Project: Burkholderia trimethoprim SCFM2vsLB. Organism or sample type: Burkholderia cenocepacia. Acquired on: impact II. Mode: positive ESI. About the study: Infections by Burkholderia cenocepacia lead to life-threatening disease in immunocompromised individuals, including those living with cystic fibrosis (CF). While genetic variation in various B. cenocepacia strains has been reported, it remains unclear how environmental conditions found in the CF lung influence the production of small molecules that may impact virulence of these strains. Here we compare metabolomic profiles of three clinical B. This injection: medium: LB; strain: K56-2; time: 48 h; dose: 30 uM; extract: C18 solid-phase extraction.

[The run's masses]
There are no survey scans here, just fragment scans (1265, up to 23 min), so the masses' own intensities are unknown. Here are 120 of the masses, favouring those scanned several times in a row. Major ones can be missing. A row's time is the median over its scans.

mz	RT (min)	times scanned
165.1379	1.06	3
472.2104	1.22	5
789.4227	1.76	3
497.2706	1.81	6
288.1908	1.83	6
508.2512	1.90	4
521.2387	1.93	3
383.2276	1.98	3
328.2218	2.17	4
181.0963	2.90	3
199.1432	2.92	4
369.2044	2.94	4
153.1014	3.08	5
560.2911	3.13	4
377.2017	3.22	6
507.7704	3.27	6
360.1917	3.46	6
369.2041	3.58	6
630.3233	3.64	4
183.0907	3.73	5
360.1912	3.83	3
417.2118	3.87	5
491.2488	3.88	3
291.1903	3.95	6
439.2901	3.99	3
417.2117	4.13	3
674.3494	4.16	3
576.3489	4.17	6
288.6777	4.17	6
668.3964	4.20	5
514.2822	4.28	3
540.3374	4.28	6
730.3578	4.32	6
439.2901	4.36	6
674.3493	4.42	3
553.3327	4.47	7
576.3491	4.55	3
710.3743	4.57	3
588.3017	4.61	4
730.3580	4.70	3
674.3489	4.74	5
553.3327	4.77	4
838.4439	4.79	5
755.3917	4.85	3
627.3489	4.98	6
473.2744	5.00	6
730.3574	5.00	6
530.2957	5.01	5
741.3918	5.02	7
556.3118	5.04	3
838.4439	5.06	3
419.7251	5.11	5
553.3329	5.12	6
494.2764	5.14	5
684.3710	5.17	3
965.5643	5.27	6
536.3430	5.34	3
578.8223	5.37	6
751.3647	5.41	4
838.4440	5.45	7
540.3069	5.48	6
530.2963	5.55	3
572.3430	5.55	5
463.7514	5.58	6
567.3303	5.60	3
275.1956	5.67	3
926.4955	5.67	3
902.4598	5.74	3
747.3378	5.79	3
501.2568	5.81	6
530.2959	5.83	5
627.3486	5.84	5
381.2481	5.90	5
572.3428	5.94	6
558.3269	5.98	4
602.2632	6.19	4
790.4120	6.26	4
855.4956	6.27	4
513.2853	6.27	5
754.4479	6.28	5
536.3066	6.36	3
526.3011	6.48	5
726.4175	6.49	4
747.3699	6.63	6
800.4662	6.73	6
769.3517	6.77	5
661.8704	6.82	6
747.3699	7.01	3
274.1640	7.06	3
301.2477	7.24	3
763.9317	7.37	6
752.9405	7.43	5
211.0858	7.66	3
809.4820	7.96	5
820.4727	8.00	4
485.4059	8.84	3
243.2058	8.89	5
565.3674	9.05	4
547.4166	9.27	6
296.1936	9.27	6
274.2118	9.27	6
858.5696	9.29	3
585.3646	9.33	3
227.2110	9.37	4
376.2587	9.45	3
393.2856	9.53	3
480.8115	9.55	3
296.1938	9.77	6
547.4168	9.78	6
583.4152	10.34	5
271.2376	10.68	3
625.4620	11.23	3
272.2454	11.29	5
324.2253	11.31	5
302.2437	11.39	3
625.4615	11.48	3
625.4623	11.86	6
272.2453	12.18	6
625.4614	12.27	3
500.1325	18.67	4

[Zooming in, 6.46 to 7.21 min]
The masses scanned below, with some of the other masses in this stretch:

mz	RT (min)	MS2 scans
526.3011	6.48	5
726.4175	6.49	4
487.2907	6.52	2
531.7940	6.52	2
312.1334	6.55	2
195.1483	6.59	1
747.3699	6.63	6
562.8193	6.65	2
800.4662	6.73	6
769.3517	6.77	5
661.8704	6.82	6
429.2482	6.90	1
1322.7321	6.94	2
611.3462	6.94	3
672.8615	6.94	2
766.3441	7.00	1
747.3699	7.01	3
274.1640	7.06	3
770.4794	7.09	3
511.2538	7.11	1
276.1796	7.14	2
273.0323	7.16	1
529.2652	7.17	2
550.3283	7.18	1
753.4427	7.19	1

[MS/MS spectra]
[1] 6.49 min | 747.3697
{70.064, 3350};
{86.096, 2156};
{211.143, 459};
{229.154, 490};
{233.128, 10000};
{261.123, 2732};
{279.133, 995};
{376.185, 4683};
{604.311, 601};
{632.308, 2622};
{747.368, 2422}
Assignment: C39H51N6O9+; most likely C39H50N6O9 as [M+H]+. No structure assigned.
Peaks: m/z 70.064 C4H8N+; m/z 86.096 C5H12N+; m/z 211.143 C11H19N2O2+; m/z 229.154 C11H21N2O3+; m/z 233.128 C13H17N2O2+; m/z 261.123 C14H17N2O3+; m/z 632.308 C34H42N5O7+; m/z 747.368 precursor
Structure candidates for C39H50N6O9 [M+H]+, most likely first: CC(C)CC(NC(=O)C(Cc1ccccc1)NC(=O)C1CCC(=O)N1)C(=O)N1CCCC1C(=O)NC(Cc1ccc(O)cc1)C(=O)N1CCCC1C(=O)O (in silico), p=0.16; not listed, p=0.84

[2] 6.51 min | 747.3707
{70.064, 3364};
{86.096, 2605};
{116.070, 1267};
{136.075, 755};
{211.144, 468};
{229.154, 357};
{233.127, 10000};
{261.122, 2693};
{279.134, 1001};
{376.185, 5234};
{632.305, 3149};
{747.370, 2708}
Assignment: C39H51N6O9+; most likely C39H50N6O9 as [M+H]+. No structure assigned. Class: Polypeptides.
Peaks: m/z 70.064 C4H8N+; m/z 86.096 C5H12N+; m/z 116.070 C5H10NO2+; m/z 136.075 C8H10NO+; m/z 211.144 C11H19N2O2+; m/z 233.127 C13H17N2O2+; m/z 261.122 C14H17N2O3+; m/z 632.305 C34H42N5O7+; m/z 747.370 precursor
Structure candidates for C39H50N6O9 [M+H]+, most likely first: CC(C)CC(NC(=O)C(Cc1ccccc1)NC(=O)C1CCC(=O)N1)C(=O)N1CCCC1C(=O)NC(Cc1ccc(O)cc1)C(=O)N1CCCC1C(=O)O (in silico), p=0.10; not listed, p=0.90

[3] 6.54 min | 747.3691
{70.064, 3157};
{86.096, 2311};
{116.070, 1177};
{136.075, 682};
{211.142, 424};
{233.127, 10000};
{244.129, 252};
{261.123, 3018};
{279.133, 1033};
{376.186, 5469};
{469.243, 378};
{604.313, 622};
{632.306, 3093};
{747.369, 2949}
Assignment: C39H51N6O9+; most likely C39H50N6O9 as [M+H]+. No structure assigned. Class: Polypeptides.
Peaks: m/z 70.064 C4H8N+; m/z 86.096 C5H12N+; m/z 116.070 C5H10NO2+; m/z 136.075 C8H10NO+; m/z 211.142 C11H19N2O2+; m/z 233.127 C13H17N2O2+; m/z 261.123 C14H17N2O3+; m/z 632.306 C34H42N5O7+; m/z 747.369 precursor
Structure candidates for C39H50N6O9 [M+H]+, most likely first: CC(C)CC(NC(=O)C(Cc1ccccc1)NC(=O)C1CCC(=O)N1)C(=O)N1CCCC1C(=O)NC(Cc1ccc(O)cc1)C(=O)N1CCCC1C(=O)O (in silico), p=0.18; not listed, p=0.82

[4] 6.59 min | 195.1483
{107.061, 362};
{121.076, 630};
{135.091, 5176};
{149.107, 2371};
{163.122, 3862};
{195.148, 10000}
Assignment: Composition C11H19N2O+; not identified further.
Peaks: m/z 107.061 C6H7N2+ loss of C5H12O; m/z 121.076 C7H9N2+ loss of C4H10O; m/z 135.091 C8H11N2+ loss of C3H8O; m/z 149.107 C9H13N2+ loss of C2H6O; m/z 163.122 C10H15N2+ loss of CH4O; m/z 195.148 precursor

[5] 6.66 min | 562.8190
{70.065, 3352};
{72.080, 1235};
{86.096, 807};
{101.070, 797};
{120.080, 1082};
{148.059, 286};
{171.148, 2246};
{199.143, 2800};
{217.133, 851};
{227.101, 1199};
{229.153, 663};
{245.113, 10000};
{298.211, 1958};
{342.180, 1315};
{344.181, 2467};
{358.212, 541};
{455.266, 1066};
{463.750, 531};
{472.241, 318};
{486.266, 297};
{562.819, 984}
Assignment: Small ions: 101.070 C4H9N2O+, 86.096 C5H12N+, 72.080 C4H10N+, 70.065 C4H8N+. Possible markers: 70.065 (proline immonium). No formula scored well. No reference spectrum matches.

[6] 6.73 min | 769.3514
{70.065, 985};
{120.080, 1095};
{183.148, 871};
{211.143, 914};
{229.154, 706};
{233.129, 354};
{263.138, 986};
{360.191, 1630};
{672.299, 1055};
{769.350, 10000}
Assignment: C39H50N6NaO9+; most likely C39H50N6O9 as [M+Na]+. No structure assigned. Class: Polypeptides. This ion alone may not settle the call.
Peaks: m/z 70.065 C4H8N+; m/z 120.080 C8H10N+; m/z 769.350 precursor

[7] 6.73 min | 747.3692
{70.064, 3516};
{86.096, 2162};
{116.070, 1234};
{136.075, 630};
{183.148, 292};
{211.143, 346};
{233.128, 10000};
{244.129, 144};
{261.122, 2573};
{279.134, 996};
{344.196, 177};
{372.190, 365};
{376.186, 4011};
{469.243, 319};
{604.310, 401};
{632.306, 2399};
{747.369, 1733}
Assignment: C39H51N6O9+; most likely C39H50N6O9 as [M+H]+. No structure assigned. Class: Polypeptides.
Peaks: m/z 70.064 C4H8N+; m/z 86.096 C5H12N+; m/z 116.070 C5H10NO2+; m/z 136.075 C8H10NO+; m/z 233.128 C13H17N2O2+; m/z 261.122 C14H17N2O3+; m/z 632.306 C34H42N5O7+; m/z 747.369 precursor
Structure candidates for C39H50N6O9 [M+H]+, most likely first: CC(C)CC(NC(=O)C(Cc1ccccc1)NC(=O)C1CCC(=O)N1)C(=O)N1CCCC1C(=O)NC(Cc1ccc(O)cc1)C(=O)N1CCCC1C(=O)O (in silico), p=0.10; not listed, p=0.90

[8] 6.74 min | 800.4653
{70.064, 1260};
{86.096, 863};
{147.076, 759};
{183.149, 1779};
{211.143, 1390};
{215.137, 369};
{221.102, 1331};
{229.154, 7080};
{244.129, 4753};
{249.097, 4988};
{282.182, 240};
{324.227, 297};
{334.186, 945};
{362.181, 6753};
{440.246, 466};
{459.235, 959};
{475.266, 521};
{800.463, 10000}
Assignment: Small ions: 86.096 C5H12N+, 70.064 C4H8N+. Possible markers: 70.064 (proline immonium). No formula scored well. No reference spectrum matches.

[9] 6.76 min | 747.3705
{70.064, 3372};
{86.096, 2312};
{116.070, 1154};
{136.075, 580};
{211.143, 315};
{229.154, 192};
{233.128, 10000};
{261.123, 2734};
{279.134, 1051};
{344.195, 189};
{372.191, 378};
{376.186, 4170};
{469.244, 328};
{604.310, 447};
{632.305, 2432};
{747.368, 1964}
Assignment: C39H51N6O9+; most likely C39H50N6O9 as [M+H]+. No structure assigned. Class: Polypeptides.
Peaks: m/z 70.064 C4H8N+; m/z 86.096 C5H12N+; m/z 116.070 C5H10NO2+; m/z 136.075 C8H10NO+; m/z 233.128 C13H17N2O2+; m/z 261.123 C14H17N2O3+; m/z 632.305 C34H42N5O7+; m/z 747.368 precursor
Structure candidates for C39H50N6O9 [M+H]+, most likely first: CC(C)CC(NC(=O)C(Cc1ccccc1)NC(=O)C1CCC(=O)N1)C(=O)N1CCCC1C(=O)NC(Cc1ccc(O)cc1)C(=O)N1CCCC1C(=O)O (in silico), p=0.18; not listed, p=0.82

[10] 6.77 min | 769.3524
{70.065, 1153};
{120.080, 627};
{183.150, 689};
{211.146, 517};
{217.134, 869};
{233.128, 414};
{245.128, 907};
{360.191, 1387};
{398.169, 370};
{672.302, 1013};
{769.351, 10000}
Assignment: C39H50N6NaO9+; most likely C39H50N6O9 as [M+Na]+. No structure assigned. Class: Polypeptides. This ion alone may not settle the call.
Peaks: m/z 70.065 C4H8N+; m/z 120.080 C8H10N+; m/z 183.150 C10H19N2O+; m/z 217.134 C13H17N2O+; m/z 769.351 precursor

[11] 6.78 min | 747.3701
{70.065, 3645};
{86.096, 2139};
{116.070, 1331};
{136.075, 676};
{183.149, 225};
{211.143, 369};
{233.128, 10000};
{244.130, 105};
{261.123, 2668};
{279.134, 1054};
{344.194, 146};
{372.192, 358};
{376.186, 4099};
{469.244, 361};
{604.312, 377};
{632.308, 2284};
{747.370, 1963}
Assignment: C39H51N6O9+; most likely C39H50N6O9 as [M+H]+. No structure assigned. Class: Polypeptides.
Peaks: m/z 70.065 C4H8N+; m/z 86.096 C5H12N+; m/z 116.070 C5H10NO2+; m/z 136.075 C8H10NO+; m/z 233.128 C13H17N2O2+; m/z 632.308 C34H42N5O7+; m/z 747.370 precursor
Structure candidates for C39H50N6O9 [M+H]+, most likely first: CC(C)CC(NC(=O)C(Cc1ccccc1)NC(=O)C1CCC(=O)N1)C(=O)N1CCCC1C(=O)NC(Cc1ccc(O)cc1)C(=O)N1CCCC1C(=O)O (in silico), p=0.10; not listed, p=0.90

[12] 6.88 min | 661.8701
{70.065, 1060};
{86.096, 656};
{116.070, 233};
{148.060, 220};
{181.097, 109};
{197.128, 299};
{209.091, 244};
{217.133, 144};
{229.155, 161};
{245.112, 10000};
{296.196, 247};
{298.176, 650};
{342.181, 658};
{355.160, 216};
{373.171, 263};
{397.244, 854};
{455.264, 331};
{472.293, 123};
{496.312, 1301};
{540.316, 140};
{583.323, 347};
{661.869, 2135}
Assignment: Small ions: 86.096 C5H12N+, 70.065 C4H8N+. No formula scored well. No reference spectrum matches.

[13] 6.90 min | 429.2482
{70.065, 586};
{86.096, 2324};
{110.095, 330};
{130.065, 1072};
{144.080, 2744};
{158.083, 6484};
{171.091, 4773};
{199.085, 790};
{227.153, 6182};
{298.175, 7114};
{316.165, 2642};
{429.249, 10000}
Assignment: C23H33N4O4+; most likely C23H32N4O4 as [M+H]+. No structure assigned.
Peaks: m/z 70.065 C4H8N+; m/z 86.096 C5H12N+; m/z 110.095 C7H12N+; m/z 130.065 C9H8N+; m/z 144.080 C10H10N+; m/z 171.091 C11H11N2+; m/z 199.085 C12H11N2O+; m/z 227.153 C15H19N2+; m/z 429.249 precursor

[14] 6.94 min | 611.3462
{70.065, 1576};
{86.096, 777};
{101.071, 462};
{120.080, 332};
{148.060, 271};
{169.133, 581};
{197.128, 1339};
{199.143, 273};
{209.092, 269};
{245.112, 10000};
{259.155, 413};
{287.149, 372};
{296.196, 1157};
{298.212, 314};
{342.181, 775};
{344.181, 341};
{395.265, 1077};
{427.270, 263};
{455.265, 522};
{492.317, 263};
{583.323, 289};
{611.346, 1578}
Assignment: Small ions: 86.096 C5H12N+, 70.065 C4H8N+. Possible markers: 70.065 (proline immonium). No formula scored well. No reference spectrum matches.

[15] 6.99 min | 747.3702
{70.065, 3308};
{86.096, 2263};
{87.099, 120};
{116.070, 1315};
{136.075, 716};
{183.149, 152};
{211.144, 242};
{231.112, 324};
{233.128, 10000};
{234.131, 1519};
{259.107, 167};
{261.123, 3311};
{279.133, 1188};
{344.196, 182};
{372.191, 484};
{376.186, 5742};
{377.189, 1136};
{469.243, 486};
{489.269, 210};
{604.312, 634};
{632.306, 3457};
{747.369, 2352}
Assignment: C39H51N6O9+; most likely C39H50N6O9 as [M+H]+. No structure assigned. Class: Polypeptides.
Peaks: m/z 70.065 C4H8N+; m/z 86.096 C5H12N+; m/z 116.070 C5H10NO2+; m/z 136.075 C8H10NO+; m/z 233.128 C13H17N2O2+; m/z 261.123 C14H17N2O3+; m/z 632.306 C34H42N5O7+; m/z 747.369 precursor
Structure candidates for C39H50N6O9 [M+H]+, most likely first: CC(C)CC(NC(=O)C(Cc1ccccc1)NC(=O)C1CCC(=O)N1)C(=O)N1CCCC1C(=O)NC(Cc1ccc(O)cc1)C(=O)N1CCCC1C(=O)O (in silico), p=0.16; not listed, p=0.84

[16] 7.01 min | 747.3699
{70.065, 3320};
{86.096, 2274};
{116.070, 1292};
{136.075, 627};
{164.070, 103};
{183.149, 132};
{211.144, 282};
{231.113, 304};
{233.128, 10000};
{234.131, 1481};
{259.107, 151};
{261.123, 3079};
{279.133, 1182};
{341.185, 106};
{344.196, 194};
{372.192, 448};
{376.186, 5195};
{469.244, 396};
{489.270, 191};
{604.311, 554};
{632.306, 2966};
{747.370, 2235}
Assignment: C39H51N6O9+; most likely C39H50N6O9 as [M+H]+. No structure assigned. Class: Polypeptides.
Peaks: m/z 70.065 C4H8N+; m/z 86.096 C5H12N+; m/z 116.070 C5H10NO2+; m/z 136.075 C8H10NO+; m/z 233.128 C13H17N2O2+; m/z 261.123 C14H17N2O3+; m/z 632.306 C34H42N5O7+; m/z 747.370 precursor
Structure candidates for C39H50N6O9 [M+H]+, most likely first: CC(C)CC(NC(=O)C(Cc1ccccc1)NC(=O)C1CCC(=O)N1)C(=O)N1CCCC1C(=O)NC(Cc1ccc(O)cc1)C(=O)N1CCCC1C(=O)O (in silico), p=0.16; not listed, p=0.84

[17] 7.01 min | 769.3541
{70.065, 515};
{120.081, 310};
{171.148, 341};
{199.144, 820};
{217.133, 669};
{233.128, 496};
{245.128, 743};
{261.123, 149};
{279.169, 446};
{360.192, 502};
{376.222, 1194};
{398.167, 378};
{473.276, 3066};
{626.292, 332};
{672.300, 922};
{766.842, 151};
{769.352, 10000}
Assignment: C39H50N6NaO9+; most likely C39H50N6O9 as [M+Na]+. No structure assigned. Class: Polypeptides. This ion alone may not settle the call.
Peaks: m/z 70.065 C4H8N+; m/z 120.081 C8H10N+; m/z 171.148 C9H19N2O+; m/z 217.133 C13H17N2O+; m/z 769.352 precursor

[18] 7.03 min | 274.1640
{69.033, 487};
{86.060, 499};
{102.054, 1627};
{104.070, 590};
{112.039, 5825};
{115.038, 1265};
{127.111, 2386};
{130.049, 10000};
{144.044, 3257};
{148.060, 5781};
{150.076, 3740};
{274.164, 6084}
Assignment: C13H24NO5+; most likely C13H23NO5 as [M+H]+. No structure assigned.
Peaks: m/z 69.033 C4H5O+; m/z 86.060 C4H8NO+; m/z 102.054 C4H8NO2+; m/z 104.070 C4H10NO2+; m/z 112.039 C5H6NO2+; m/z 115.038 C5H7O3+; m/z 127.111 C8H15O+; m/z 130.049 C5H8NO3+; m/z 144.044 C9H6NO+; m/z 148.060 C5H10NO4+; m/z 150.076 C5H12NO4+; m/z 274.164 precursor
Structure candidates for C13H23NO5 [M+H]+, most likely first: Glu-C8:0, CCCCCCCC(=O)NC(CCC(=O)O)C(=O)O, p=0.34; not listed, p=0.66

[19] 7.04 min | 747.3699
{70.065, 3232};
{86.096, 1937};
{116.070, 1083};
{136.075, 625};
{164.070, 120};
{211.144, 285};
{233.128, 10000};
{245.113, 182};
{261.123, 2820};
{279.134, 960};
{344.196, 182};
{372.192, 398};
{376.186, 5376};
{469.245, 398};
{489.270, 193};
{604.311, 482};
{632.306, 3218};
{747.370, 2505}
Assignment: C39H51N6O9+; most likely C39H50N6O9 as [M+H]+. No structure assigned. Class: Polypeptides.
Peaks: m/z 70.065 C4H8N+; m/z 86.096 C5H12N+; m/z 116.070 C5H10NO2+; m/z 136.075 C8H10NO+; m/z 233.128 C13H17N2O2+; m/z 261.123 C14H17N2O3+; m/z 632.306 C34H42N5O7+; m/z 747.370 precursor
Structure candidates for C39H50N6O9 [M+H]+, most likely first: CC(C)CC(NC(=O)C(Cc1ccccc1)NC(=O)C1CCC(=O)N1)C(=O)N1CCCC1C(=O)NC(Cc1ccc(O)cc1)C(=O)N1CCCC1C(=O)O (in silico), p=0.18; not listed, p=0.82

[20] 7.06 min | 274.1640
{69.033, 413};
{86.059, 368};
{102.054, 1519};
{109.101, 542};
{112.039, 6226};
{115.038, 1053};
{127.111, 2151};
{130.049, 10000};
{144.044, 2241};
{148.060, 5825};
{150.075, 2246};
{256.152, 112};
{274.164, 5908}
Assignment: C13H24NO5+; most likely C13H23NO5 as [M+H]+. No structure assigned.
Peaks: m/z 69.033 C4H5O+; m/z 102.054 C4H8NO2+; m/z 109.101 C8H13+; m/z 112.039 C5H6NO2+; m/z 115.038 C5H7O3+; m/z 127.111 C8H15O+; m/z 130.049 C5H8NO3+; m/z 144.044 C9H6NO+; m/z 148.060 C5H10NO4+; m/z 150.075 C5H12NO4+; m/z 274.164 precursor
Structure candidates for C13H23NO5 [M+H]+, most likely first: Glu-C8:0, CCCCCCCC(=O)NC(CCC(=O)O)C(=O)O, p=0.34; not listed, p=0.66

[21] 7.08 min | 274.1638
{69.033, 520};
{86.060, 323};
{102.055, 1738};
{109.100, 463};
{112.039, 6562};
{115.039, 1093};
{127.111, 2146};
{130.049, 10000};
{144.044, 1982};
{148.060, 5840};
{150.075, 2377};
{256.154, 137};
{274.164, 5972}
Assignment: C13H24NO5+; most likely C13H23NO5 as [M+H]+. No structure assigned.
Peaks: m/z 69.033 C4H5O+; m/z 102.055 C4H8NO2+; m/z 109.100 C8H13+; m/z 112.039 C5H6NO2+; m/z 115.039 C5H7O3+; m/z 127.111 C8H15O+; m/z 130.049 C5H8NO3+; m/z 144.044 C9H6NO+; m/z 148.060 C5H10NO4+; m/z 150.075 C5H12NO4+; m/z 274.164 precursor
Structure candidates for C13H23NO5 [M+H]+, most likely first: Glu-C8:0, CCCCCCCC(=O)NC(CCC(=O)O)C(=O)O, p=0.34; not listed, p=0.66

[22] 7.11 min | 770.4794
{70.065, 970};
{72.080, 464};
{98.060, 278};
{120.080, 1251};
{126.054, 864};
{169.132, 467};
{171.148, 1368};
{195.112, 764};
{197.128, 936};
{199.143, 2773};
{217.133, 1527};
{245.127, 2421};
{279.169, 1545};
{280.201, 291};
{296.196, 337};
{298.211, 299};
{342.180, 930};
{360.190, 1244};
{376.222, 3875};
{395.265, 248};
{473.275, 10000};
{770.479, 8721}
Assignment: C40H64N7O8+; most likely C40H63N7O8 as [M+H]+. No structure assigned.
Peaks: m/z 70.065 C4H8N+; m/z 72.080 C4H10N+; m/z 120.080 C8H10N+; m/z 126.054 C6H8NO2+; m/z 169.132 C9H17N2O+; m/z 171.148 C9H19N2O+; m/z 195.112 C10H15N2O2+; m/z 197.128 C10H17N2O2+; m/z 199.143 C10H19N2O2+; m/z 217.133 C13H17N2O+; m/z 245.127 C14H17N2O2+; m/z 279.169 C15H23N2O3+; m/z 770.479 precursor
Structure candidates for C40H63N7O8 [M+H]+, most likely first: CC(C)CC(NC(=O)C(Cc1ccccc1)NC(=O)C1CCCN1C(=O)C1CCCN1C(=O)C(NC(=O)C(NC(=O)C(N)C(C)C)C(C)C)C(C)C)C(=O)O (in silico), p=0.14; not listed, p=0.86

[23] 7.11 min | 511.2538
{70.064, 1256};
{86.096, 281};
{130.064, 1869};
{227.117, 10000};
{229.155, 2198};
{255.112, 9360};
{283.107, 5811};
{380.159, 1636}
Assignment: C27H35N4O6+; most likely C27H34N4O6 as [M+H]+. No structure assigned.
Peaks: m/z 70.064 C4H8N+; m/z 130.064 C9H8N+; m/z 227.117 C14H15N2O+; m/z 229.155 C11H21N2O3+; m/z 255.112 C15H15N2O2+; m/z 283.107 C16H15N2O3+

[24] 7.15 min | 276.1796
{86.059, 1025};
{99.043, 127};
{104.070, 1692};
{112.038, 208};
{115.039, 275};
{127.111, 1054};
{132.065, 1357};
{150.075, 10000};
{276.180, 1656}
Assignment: Tentative composition C13H26NO5+.
Peaks: m/z 86.059 C4H8NO+; m/z 104.070 C4H10NO2+; m/z 127.111 C8H15O+; m/z 132.065 C5H10NO3+; m/z 150.075 C5H12NO4+; m/z 276.180 precursor

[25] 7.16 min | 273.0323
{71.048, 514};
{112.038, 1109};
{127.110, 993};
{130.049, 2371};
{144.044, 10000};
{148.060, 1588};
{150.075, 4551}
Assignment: Tentative composition C13H9N2O3S+.
Peaks: m/z 144.044 C9H6NO+
Structure candidates for C13H8N2O3S [M+H]+, most likely first: Indolokine A5, O=C(O)c1csc(C(=O)c2c[nH]c3ccccc23)n1, p=0.18; 1H-indole-3-carbonyl 1,3-thiazole-4-carboxylate, O=C(OC(=O)c1c[nH]c2ccccc12)c1cscn1, p=0.09; not listed, p=0.73

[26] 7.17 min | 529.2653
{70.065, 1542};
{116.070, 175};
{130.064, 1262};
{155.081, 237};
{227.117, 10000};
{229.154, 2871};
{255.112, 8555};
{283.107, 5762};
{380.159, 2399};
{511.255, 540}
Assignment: Tentative composition C27H37N4O7+. This ion alone may not settle the call.
Peaks: m/z 70.065 C4H8N+; m/z 130.064 C9H8N+; m/z 227.117 C14H15N2O+; m/z 229.154 C11H21N2O3+; m/z 255.112 C15H15N2O2+; m/z 283.107 C16H15N2O3+; m/z 511.255 C27H35N4O6+ loss of H2O

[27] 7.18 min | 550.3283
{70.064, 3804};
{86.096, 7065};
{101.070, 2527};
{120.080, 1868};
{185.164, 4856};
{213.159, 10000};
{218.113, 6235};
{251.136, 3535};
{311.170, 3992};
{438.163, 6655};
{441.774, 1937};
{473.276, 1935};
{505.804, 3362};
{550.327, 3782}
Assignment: Small ions: 101.070 C4H9N2O+, 86.096 C5H12N+, 70.064 C4H8N+. Possible markers: 86.096 (leucine or isoleucine immonium), 70.064 (proline immonium). No formula scored well. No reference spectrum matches.

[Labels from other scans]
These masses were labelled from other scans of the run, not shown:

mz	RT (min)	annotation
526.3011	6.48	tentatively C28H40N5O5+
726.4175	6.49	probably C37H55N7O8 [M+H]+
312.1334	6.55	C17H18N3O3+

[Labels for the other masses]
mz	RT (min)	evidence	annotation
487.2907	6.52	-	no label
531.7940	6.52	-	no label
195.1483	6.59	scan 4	C11H19N2O+
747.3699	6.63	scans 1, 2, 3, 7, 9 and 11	probably C39H50N6O9 [M+H]+
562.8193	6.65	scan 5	no label
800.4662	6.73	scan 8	no label
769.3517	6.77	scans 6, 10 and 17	probably C39H50N6O9 [M+Na]+
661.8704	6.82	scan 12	no label
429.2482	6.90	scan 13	probably C23H32N4O4 [M+H]+
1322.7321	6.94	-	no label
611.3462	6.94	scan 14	no label
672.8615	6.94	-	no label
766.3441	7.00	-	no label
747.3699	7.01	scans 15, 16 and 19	probably C39H50N6O9 [M+H]+
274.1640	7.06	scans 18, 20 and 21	probably C13H23NO5 [M+H]+
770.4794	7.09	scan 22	probably C40H63N7O8 [M+H]+
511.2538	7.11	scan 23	probably C27H34N4O6 [M+H]+
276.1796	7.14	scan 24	tentatively C13H26NO5+
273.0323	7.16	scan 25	tentatively C13H9N2O3S+
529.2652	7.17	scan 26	tentatively C27H37N4O7+
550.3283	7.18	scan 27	no label
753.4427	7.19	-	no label